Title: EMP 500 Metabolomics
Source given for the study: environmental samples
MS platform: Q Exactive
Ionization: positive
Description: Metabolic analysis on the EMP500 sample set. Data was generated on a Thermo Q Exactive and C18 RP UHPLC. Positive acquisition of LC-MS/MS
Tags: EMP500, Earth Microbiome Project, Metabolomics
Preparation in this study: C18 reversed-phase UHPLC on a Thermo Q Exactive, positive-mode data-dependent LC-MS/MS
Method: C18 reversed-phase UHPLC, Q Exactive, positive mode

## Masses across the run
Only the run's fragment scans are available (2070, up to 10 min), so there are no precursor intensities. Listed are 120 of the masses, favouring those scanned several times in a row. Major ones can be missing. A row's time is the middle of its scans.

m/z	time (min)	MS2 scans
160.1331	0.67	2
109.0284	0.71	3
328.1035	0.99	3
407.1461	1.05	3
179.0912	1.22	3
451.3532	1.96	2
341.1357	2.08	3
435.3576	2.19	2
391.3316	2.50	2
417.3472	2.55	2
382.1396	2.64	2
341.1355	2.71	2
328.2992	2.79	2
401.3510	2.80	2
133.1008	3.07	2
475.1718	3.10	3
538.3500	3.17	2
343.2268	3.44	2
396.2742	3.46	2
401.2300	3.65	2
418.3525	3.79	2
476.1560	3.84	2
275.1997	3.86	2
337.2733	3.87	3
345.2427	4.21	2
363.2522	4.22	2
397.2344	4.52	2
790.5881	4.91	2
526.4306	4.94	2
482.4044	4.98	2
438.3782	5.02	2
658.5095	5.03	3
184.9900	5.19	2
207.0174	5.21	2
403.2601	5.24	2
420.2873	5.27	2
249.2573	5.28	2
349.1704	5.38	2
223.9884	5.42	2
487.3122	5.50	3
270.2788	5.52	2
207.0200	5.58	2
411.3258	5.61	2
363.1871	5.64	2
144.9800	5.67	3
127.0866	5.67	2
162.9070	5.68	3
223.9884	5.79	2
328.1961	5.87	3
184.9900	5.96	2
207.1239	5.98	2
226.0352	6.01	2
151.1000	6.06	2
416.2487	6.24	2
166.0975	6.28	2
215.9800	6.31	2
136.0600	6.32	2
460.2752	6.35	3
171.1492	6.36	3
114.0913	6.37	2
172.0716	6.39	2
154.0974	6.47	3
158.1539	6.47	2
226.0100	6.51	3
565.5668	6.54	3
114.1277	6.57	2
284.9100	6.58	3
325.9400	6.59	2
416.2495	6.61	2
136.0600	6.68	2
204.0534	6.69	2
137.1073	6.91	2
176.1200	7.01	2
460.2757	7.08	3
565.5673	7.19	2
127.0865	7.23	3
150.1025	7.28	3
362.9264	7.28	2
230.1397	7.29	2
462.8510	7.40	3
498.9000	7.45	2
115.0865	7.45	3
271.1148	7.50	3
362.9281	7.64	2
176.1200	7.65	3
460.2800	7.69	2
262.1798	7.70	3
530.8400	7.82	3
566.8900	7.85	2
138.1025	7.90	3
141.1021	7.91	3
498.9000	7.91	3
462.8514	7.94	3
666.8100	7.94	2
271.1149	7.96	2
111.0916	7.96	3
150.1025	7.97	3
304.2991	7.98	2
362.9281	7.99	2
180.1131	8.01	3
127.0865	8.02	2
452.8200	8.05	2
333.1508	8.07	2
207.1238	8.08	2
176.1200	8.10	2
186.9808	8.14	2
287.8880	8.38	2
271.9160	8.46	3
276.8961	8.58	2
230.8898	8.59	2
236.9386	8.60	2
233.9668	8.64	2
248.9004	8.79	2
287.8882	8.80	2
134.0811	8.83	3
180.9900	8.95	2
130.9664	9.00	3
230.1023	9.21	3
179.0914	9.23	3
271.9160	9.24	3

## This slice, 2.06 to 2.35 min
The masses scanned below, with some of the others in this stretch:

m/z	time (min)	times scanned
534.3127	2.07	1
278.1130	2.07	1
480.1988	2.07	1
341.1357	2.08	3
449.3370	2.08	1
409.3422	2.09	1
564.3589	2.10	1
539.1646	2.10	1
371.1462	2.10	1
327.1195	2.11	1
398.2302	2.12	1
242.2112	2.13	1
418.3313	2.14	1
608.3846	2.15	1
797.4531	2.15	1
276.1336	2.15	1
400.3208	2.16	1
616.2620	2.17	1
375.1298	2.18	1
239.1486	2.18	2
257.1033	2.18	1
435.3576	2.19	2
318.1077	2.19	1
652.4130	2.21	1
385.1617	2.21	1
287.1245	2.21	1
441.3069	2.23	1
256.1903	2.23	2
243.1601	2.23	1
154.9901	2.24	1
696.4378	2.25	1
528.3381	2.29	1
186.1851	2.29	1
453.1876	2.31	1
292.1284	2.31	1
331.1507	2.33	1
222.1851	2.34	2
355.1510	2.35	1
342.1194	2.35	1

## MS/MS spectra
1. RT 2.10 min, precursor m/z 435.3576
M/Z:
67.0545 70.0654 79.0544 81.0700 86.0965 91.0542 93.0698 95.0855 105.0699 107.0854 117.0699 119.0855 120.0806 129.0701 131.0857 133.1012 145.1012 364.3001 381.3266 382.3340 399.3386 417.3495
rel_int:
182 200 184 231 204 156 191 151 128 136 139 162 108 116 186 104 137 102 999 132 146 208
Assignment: C26H47N2O3+; most likely C26H46N2O3 as [M+H]+. No structure assigned.
Peak assignments: 399.3386 C26H43N2O+ loss of 2 H2O; 382.3340 C26H42N2+•; 381.3266 C26H41N2+ loss of 3 H2O; 364.3001 C26H38N+; 145.1012 C11H13+; 133.1012 C10H13+; 131.0857 C10H11+; 129.0701 C10H9+; 120.0806 C8H10N+; 119.0855 C9H11+; 117.0699 C9H9+; 107.0854 C8H11+; 105.0699 C8H9+; 95.0855 C7H11+; 93.0698 C7H9+; 91.0542 C7H7+; 86.0965 C5H12N+; 81.0700 C6H9+; 79.0544 C6H7+; 70.0654 C4H8N+; 67.0545 C5H7+

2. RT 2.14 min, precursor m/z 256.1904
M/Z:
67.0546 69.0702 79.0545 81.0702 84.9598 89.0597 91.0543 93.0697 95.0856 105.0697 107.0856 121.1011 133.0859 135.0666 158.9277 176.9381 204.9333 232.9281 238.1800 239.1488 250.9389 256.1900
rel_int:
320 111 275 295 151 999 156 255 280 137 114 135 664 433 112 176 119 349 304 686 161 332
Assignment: Composition C14H26NO3+; not identified further.
Peak assignments: 256.1900 C14H26NO3+ precursor; 238.1800 C14H24NO2+ loss of H2O; 121.1011 C9H13+; 107.0856 C8H11+; 105.0697 C8H9+; 95.0856 C7H11+; 93.0697 C7H9+; 91.0543 C7H7+; 81.0702 C6H9+; 79.0545 C6H7+; 69.0702 C5H9+; 67.0546 C5H7+

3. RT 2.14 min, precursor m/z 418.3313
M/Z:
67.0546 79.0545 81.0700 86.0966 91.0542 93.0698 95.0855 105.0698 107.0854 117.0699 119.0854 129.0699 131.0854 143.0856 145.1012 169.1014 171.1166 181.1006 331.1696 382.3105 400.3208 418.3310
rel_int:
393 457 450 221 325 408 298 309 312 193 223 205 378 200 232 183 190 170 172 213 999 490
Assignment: Composition C26H44NO3+; not identified further.
Peak assignments: 418.3310 C26H44NO3+ precursor; 400.3208 C26H42NO2+ loss of H2O; 382.3105 C26H40NO+ loss of 2 H2O; 181.1006 C14H13+; 171.1166 C13H15+; 169.1014 C13H13+; 145.1012 C11H13+; 143.0856 C11H11+; 131.0854 C10H11+; 129.0699 C10H9+; 119.0854 C9H11+; 117.0699 C9H9+; 107.0854 C8H11+; 105.0698 C8H9+; 95.0855 C7H11+; 93.0698 C7H9+; 91.0542 C7H7+; 86.0966 C5H12N+; 81.0700 C6H9+; 79.0545 C6H7+; 67.0546 C5H7+

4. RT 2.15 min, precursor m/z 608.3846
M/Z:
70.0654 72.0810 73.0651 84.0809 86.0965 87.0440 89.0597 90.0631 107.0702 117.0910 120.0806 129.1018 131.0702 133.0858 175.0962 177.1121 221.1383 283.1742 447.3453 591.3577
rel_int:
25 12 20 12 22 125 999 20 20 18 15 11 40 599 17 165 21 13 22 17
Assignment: Tentative: HO-PEG13-OH (C26H54O14, [M+NH4]+), OCCOCCOCCOCCOCCOCCOCCOCCOCCOCCOCCOCCOCCO, or a close isomer.
Peak assignments: 221.1383 C10H21O5+; 177.1121 C8H17O4+; 133.0858 C6H13O3+; 117.0910 C6H13O2+; 89.0597 C4H9O2+; 87.0440 C4H7O2+; 73.0651 C4H9O+

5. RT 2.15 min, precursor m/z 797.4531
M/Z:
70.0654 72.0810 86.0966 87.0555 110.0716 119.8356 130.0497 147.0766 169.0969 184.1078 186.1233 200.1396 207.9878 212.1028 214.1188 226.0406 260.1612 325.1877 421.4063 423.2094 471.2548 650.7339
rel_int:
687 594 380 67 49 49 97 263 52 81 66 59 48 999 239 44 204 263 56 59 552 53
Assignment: C35H61N10O11+; most likely C35H60N10O11 as [M+H]+. No structure assigned. Class: Polypeptides.
Peak assignments: 214.1188 C9H16N3O3+; 212.1028 C9H14N3O3+; 200.1396 C9H18N3O2+; 186.1233 C8H16N3O2+; 184.1078 C8H14N3O2+; 169.0969 C8H13N2O2+; 147.0766 C5H11N2O3+; 130.0497 C5H8NO3+; 110.0716 C5H8N3+; 87.0555 C3H7N2O+; 86.0966 C5H12N+; 72.0810 C4H10N+; 70.0654 C4H8N+

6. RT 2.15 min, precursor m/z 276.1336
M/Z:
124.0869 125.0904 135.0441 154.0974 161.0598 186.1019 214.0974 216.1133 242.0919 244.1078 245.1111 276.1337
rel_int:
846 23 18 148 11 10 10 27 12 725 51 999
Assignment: C14H18N3O3+; most likely C14H17N3O3 as [M+H]+. No structure assigned. Class: Benzodioxoles.
Peak assignments: 276.1337 C14H18N3O3+ precursor; 244.1078 C13H14N3O2+ loss of CH4O; 154.0974 C7H12N3O+; 124.0869 C6H10N3+

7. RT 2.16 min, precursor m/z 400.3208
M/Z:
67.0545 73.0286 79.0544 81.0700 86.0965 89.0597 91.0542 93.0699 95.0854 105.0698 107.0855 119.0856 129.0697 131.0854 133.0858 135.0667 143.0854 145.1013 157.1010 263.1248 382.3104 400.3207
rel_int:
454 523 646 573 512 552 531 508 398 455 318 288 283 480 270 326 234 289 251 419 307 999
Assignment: Composition C26H42NO2+; not identified further.
Peak assignments: 400.3207 C26H42NO2+ precursor; 382.3104 C26H40NO+ loss of H2O; 157.1010 C12H13+; 145.1013 C11H13+; 143.0854 C11H11+; 131.0854 C10H11+; 129.0697 C10H9+; 119.0856 C9H11+; 107.0855 C8H11+; 105.0698 C8H9+; 95.0854 C7H11+; 93.0699 C7H9+; 91.0542 C7H7+; 86.0965 C5H12N+; 81.0700 C6H9+; 79.0544 C6H7+; 73.0286 C3H5O2+; 67.0545 C5H7+

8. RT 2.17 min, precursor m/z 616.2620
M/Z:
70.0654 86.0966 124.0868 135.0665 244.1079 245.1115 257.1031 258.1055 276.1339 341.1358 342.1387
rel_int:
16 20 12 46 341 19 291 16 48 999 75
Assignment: Formula candidates: C32H39N3NaO8+, score 0.18.

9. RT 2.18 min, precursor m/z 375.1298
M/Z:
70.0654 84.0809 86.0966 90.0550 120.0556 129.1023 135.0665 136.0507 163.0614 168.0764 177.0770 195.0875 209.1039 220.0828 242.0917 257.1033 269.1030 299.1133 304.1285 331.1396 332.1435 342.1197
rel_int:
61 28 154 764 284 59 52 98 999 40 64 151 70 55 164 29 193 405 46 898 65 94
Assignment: Neutral losses: CO2 to 331.1396. Small ions: 135.0665 C6H7N4+, 129.1023 C6H13N2O+, 120.0556 C6H6N3+, 90.0550 C3H8NO2+, 86.0966 C5H12N+, 70.0654 C4H8N+. Possible markers: 86.0966 (leucine or isoleucine immonium). Formula candidates: C17H19N4O6+, score 0.44.

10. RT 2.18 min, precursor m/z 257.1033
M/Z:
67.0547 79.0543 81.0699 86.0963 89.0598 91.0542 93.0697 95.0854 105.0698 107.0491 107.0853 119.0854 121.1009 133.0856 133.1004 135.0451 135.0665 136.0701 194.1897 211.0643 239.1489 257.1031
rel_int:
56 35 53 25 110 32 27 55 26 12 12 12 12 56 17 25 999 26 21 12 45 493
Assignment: Tentative composition C13H13N4O2+. Possibly formed in the source.
Peak assignments: 257.1031 C13H13N4O2+ precursor; 135.0665 C6H7N4+; 81.0699 C6H9+; 67.0547 C5H7+

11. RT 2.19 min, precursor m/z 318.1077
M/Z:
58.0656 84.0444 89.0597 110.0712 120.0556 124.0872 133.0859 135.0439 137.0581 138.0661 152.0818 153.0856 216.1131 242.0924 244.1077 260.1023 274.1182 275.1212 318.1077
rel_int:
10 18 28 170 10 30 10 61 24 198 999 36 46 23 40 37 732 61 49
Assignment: Level 4: C15H15N3O5 | [M+H]+.
Peak assignments: 318.1077 C15H16N3O5+ precursor; 274.1182 C14H16N3O3+ loss of CO2; 216.1131 C12H14N3O+; 152.0818 C7H10N3O+; 138.0661 C6H8N3O+; 135.0439 C8H7O2+; 110.0712 C5H8N3+

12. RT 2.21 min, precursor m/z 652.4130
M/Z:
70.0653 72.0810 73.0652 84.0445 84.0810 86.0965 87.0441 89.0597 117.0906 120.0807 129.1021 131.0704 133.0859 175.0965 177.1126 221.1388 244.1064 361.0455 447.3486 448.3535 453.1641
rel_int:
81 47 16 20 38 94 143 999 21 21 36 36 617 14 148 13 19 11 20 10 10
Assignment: Tentative composition C28H62NO15+. Class: Organooxygen compounds.
Peak assignments: 177.1126 C8H17O4+; 133.0859 C6H13O3+; 89.0597 C4H9O2+; 87.0441 C4H7O2+

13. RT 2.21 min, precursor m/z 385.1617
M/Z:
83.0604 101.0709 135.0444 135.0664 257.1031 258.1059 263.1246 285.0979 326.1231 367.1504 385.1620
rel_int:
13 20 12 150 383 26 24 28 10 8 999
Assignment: Tentative composition C18H21N6O4+.
Peak assignments: 385.1620 C18H21N6O4+ precursor; 285.0979 C14H13N4O3+; 263.1246 C11H15N6O2+; 257.1031 C13H13N4O2+; 135.0664 C6H7N4+; 101.0709 C4H9N2O+

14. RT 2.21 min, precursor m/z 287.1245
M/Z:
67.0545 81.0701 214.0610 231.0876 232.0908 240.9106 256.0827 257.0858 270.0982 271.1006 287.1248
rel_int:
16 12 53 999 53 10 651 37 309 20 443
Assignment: Tentative composition C13H15N6O2+.
Peak assignments: 287.1248 C13H15N6O2+ precursor; 270.0982 C13H12N5O2+ loss of NH3; 256.0827 C12H10N5O2+ loss of CH5N; 231.0876 C11H11N4O2+ loss of C2H4N2; 214.0610 C11H8N3O2+ loss of C2H7N3

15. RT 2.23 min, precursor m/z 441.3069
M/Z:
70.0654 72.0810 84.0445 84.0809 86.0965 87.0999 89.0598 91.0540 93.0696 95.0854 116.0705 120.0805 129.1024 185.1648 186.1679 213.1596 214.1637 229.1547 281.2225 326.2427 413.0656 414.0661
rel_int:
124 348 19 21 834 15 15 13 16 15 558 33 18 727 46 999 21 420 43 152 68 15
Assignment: C22H41N4O5+; most likely C22H40N4O5 as [M+H]+. No structure assigned.
Peak assignments: 326.2427 C17H32N3O3+; 281.2225 C16H29N2O2+; 229.1547 C11H21N2O3+; 213.1596 C11H21N2O2+; 185.1648 C10H21N2O+; 116.0705 C5H10NO2+; 86.0965 C5H12N+; 72.0810 C4H10N+; 70.0654 C4H8N+

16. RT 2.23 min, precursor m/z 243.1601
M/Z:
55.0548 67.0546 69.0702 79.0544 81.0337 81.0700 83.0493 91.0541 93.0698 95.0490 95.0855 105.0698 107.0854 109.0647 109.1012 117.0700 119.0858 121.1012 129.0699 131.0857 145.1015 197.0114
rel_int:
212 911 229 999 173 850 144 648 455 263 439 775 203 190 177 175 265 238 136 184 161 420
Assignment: C13H23O4+; most likely C13H22O4 as [M+H]+. No structure assigned.
Peak assignments: 145.1015 C11H13+; 131.0857 C10H11+; 129.0699 C10H9+; 121.1012 C9H13+; 119.0858 C9H11+; 117.0700 C9H9+; 109.1012 C8H13+; 109.0647 C7H9O+; 107.0854 C8H11+; 105.0698 C8H9+; 95.0855 C7H11+; 95.0490 C6H7O+; 93.0698 C7H9+; 91.0541 C7H7+; 83.0493 C5H7O+; 81.0700 C6H9+; 81.0337 C5H5O+; 79.0544 C6H7+; 69.0702 C5H9+; 67.0546 C5H7+; 55.0548 C4H7+

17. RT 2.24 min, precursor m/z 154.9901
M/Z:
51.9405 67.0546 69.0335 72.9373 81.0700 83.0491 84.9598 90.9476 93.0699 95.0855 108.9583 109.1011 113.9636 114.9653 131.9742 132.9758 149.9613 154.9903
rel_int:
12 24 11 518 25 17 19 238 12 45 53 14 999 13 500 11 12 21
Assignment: Reads as inorganic or metal-containing ion.

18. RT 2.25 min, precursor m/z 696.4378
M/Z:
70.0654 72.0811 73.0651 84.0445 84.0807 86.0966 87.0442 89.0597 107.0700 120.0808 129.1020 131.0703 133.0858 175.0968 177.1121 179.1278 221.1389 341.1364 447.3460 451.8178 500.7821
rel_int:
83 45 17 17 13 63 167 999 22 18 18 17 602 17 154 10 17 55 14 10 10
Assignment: Likely HO-PEG15-OH, OCCOCCOCCOCCOCCOCCOCCOCCOCCOCCOCCOCCOCCOCCOCCO (C30H62O16, [M+NH4]+). Class: Organooxygen compounds.
Structure candidates for C30H62O16 [M+NH4]+, most likely first: HO-PEG15-OH, OCCOCCOCCOCCOCCOCCOCCOCCOCCOCCOCCOCCOCCOCCOCCO: 88%; not listed: 12%
Peak assignments: 177.1121 C8H17O4+; 133.0858 C6H13O3+; 89.0597 C4H9O2+; 87.0442 C4H7O2+

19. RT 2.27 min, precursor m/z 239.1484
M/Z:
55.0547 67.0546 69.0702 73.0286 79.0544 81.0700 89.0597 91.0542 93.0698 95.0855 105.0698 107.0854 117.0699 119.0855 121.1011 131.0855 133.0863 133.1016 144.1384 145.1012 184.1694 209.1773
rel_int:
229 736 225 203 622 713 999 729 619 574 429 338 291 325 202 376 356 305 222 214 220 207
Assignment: Tentative composition C10H23O6+.
Peak assignments: 133.0863 C6H13O3+; 131.0855 C10H11+; 121.1011 C9H13+; 119.0855 C9H11+; 117.0699 C9H9+; 107.0854 C8H11+; 105.0698 C8H9+; 95.0855 C7H11+; 93.0698 C7H9+; 91.0542 C7H7+; 89.0597 C4H9O2+; 81.0700 C6H9+; 79.0544 C6H7+; 73.0286 C3H5O2+; 69.0702 C5H9+; 67.0546 C5H7+; 55.0547 C4H7+

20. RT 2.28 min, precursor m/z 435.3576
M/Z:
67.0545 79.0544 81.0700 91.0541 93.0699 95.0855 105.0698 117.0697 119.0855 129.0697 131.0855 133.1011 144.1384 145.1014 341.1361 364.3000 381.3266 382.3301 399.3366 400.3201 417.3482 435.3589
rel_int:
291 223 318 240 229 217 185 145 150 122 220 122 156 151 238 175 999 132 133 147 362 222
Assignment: C26H47N2O3+; most likely C26H46N2O3 as [M+H]+. No structure assigned.
Peak assignments: 435.3589 C26H47N2O3+ precursor; 417.3482 C26H45N2O2+ loss of H2O; 400.3201 C26H42NO2+ loss of H2O + NH3; 399.3366 C26H43N2O+ loss of 2 H2O; 381.3266 C26H41N2+ loss of 3 H2O; 364.3000 C26H38N+; 145.1014 C11H13+; 144.1384 C8H18NO+; 133.1011 C10H13+; 131.0855 C10H11+; 129.0697 C10H9+; 119.0855 C9H11+; 117.0697 C9H9+; 105.0698 C8H9+; 95.0855 C7H11+; 93.0699 C7H9+; 91.0541 C7H7+; 81.0700 C6H9+; 79.0544 C6H7+; 67.0545 C5H7+

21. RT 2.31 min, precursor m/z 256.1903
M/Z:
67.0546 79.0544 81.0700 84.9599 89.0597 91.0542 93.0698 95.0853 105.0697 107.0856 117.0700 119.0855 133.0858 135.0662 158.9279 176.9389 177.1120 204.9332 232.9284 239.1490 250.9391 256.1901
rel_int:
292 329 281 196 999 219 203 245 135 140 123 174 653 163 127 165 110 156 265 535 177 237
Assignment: Composition C14H26NO3+; not identified further.
Peak assignments: 256.1901 C14H26NO3+ precursor; 119.0855 C9H11+; 117.0700 C9H9+; 107.0856 C8H11+; 105.0697 C8H9+; 95.0853 C7H11+; 93.0698 C7H9+; 91.0542 C7H7+; 81.0700 C6H9+; 79.0544 C6H7+; 67.0546 C5H7+

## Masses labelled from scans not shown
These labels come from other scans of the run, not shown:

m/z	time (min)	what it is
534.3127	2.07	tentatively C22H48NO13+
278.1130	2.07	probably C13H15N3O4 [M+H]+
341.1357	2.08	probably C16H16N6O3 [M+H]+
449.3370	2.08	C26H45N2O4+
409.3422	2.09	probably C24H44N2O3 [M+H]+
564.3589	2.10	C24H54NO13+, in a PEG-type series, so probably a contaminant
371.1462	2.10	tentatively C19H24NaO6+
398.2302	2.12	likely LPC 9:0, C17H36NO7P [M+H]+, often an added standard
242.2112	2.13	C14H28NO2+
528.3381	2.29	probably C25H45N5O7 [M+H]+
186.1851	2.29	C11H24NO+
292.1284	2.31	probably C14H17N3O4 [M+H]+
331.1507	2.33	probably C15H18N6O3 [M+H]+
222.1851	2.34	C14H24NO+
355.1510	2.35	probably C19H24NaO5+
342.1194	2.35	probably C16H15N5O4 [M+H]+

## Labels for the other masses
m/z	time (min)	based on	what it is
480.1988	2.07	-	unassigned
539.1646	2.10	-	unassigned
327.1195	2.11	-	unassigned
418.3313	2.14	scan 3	C26H44NO3+
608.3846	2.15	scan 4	tentatively HO-PEG13-OH or an isomer, C26H54O14 [M+NH4]+, usually a lab contaminant
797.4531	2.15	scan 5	probably C35H60N10O11 [M+H]+
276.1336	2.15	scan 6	probably C14H17N3O3 [M+H]+
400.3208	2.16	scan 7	C26H42NO2+
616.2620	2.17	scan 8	unassigned
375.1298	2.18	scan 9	unassigned
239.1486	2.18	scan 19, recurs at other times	tentatively C10H23O6+ (perhaps background, or a peak's tail)
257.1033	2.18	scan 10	tentatively C13H13N4O2+
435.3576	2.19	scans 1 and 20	probably C26H46N2O3 [M+H]+
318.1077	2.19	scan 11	probably C15H15N3O5 [M+H]+
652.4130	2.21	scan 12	tentatively C28H62NO15+, in a PEG-type series, so probably a contaminant
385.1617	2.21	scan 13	tentatively C18H21N6O4+
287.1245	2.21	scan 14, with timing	tentatively C13H15N6O2+, though it may just be [M+2Na-H]+ of the molecule that gives 243.1601 (C13H22O4)
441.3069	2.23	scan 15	probably C22H40N4O5 [M+H]+
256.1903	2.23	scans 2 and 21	C14H26NO3+
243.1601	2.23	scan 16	probably C13H22O4 [M+H]+
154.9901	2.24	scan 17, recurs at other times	probably an inorganic or metal-containing ion (perhaps background, or a peak's tail)
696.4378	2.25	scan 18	likely HO-PEG15-OH, C30H62O16 [M+NH4]+, usually a lab contaminant
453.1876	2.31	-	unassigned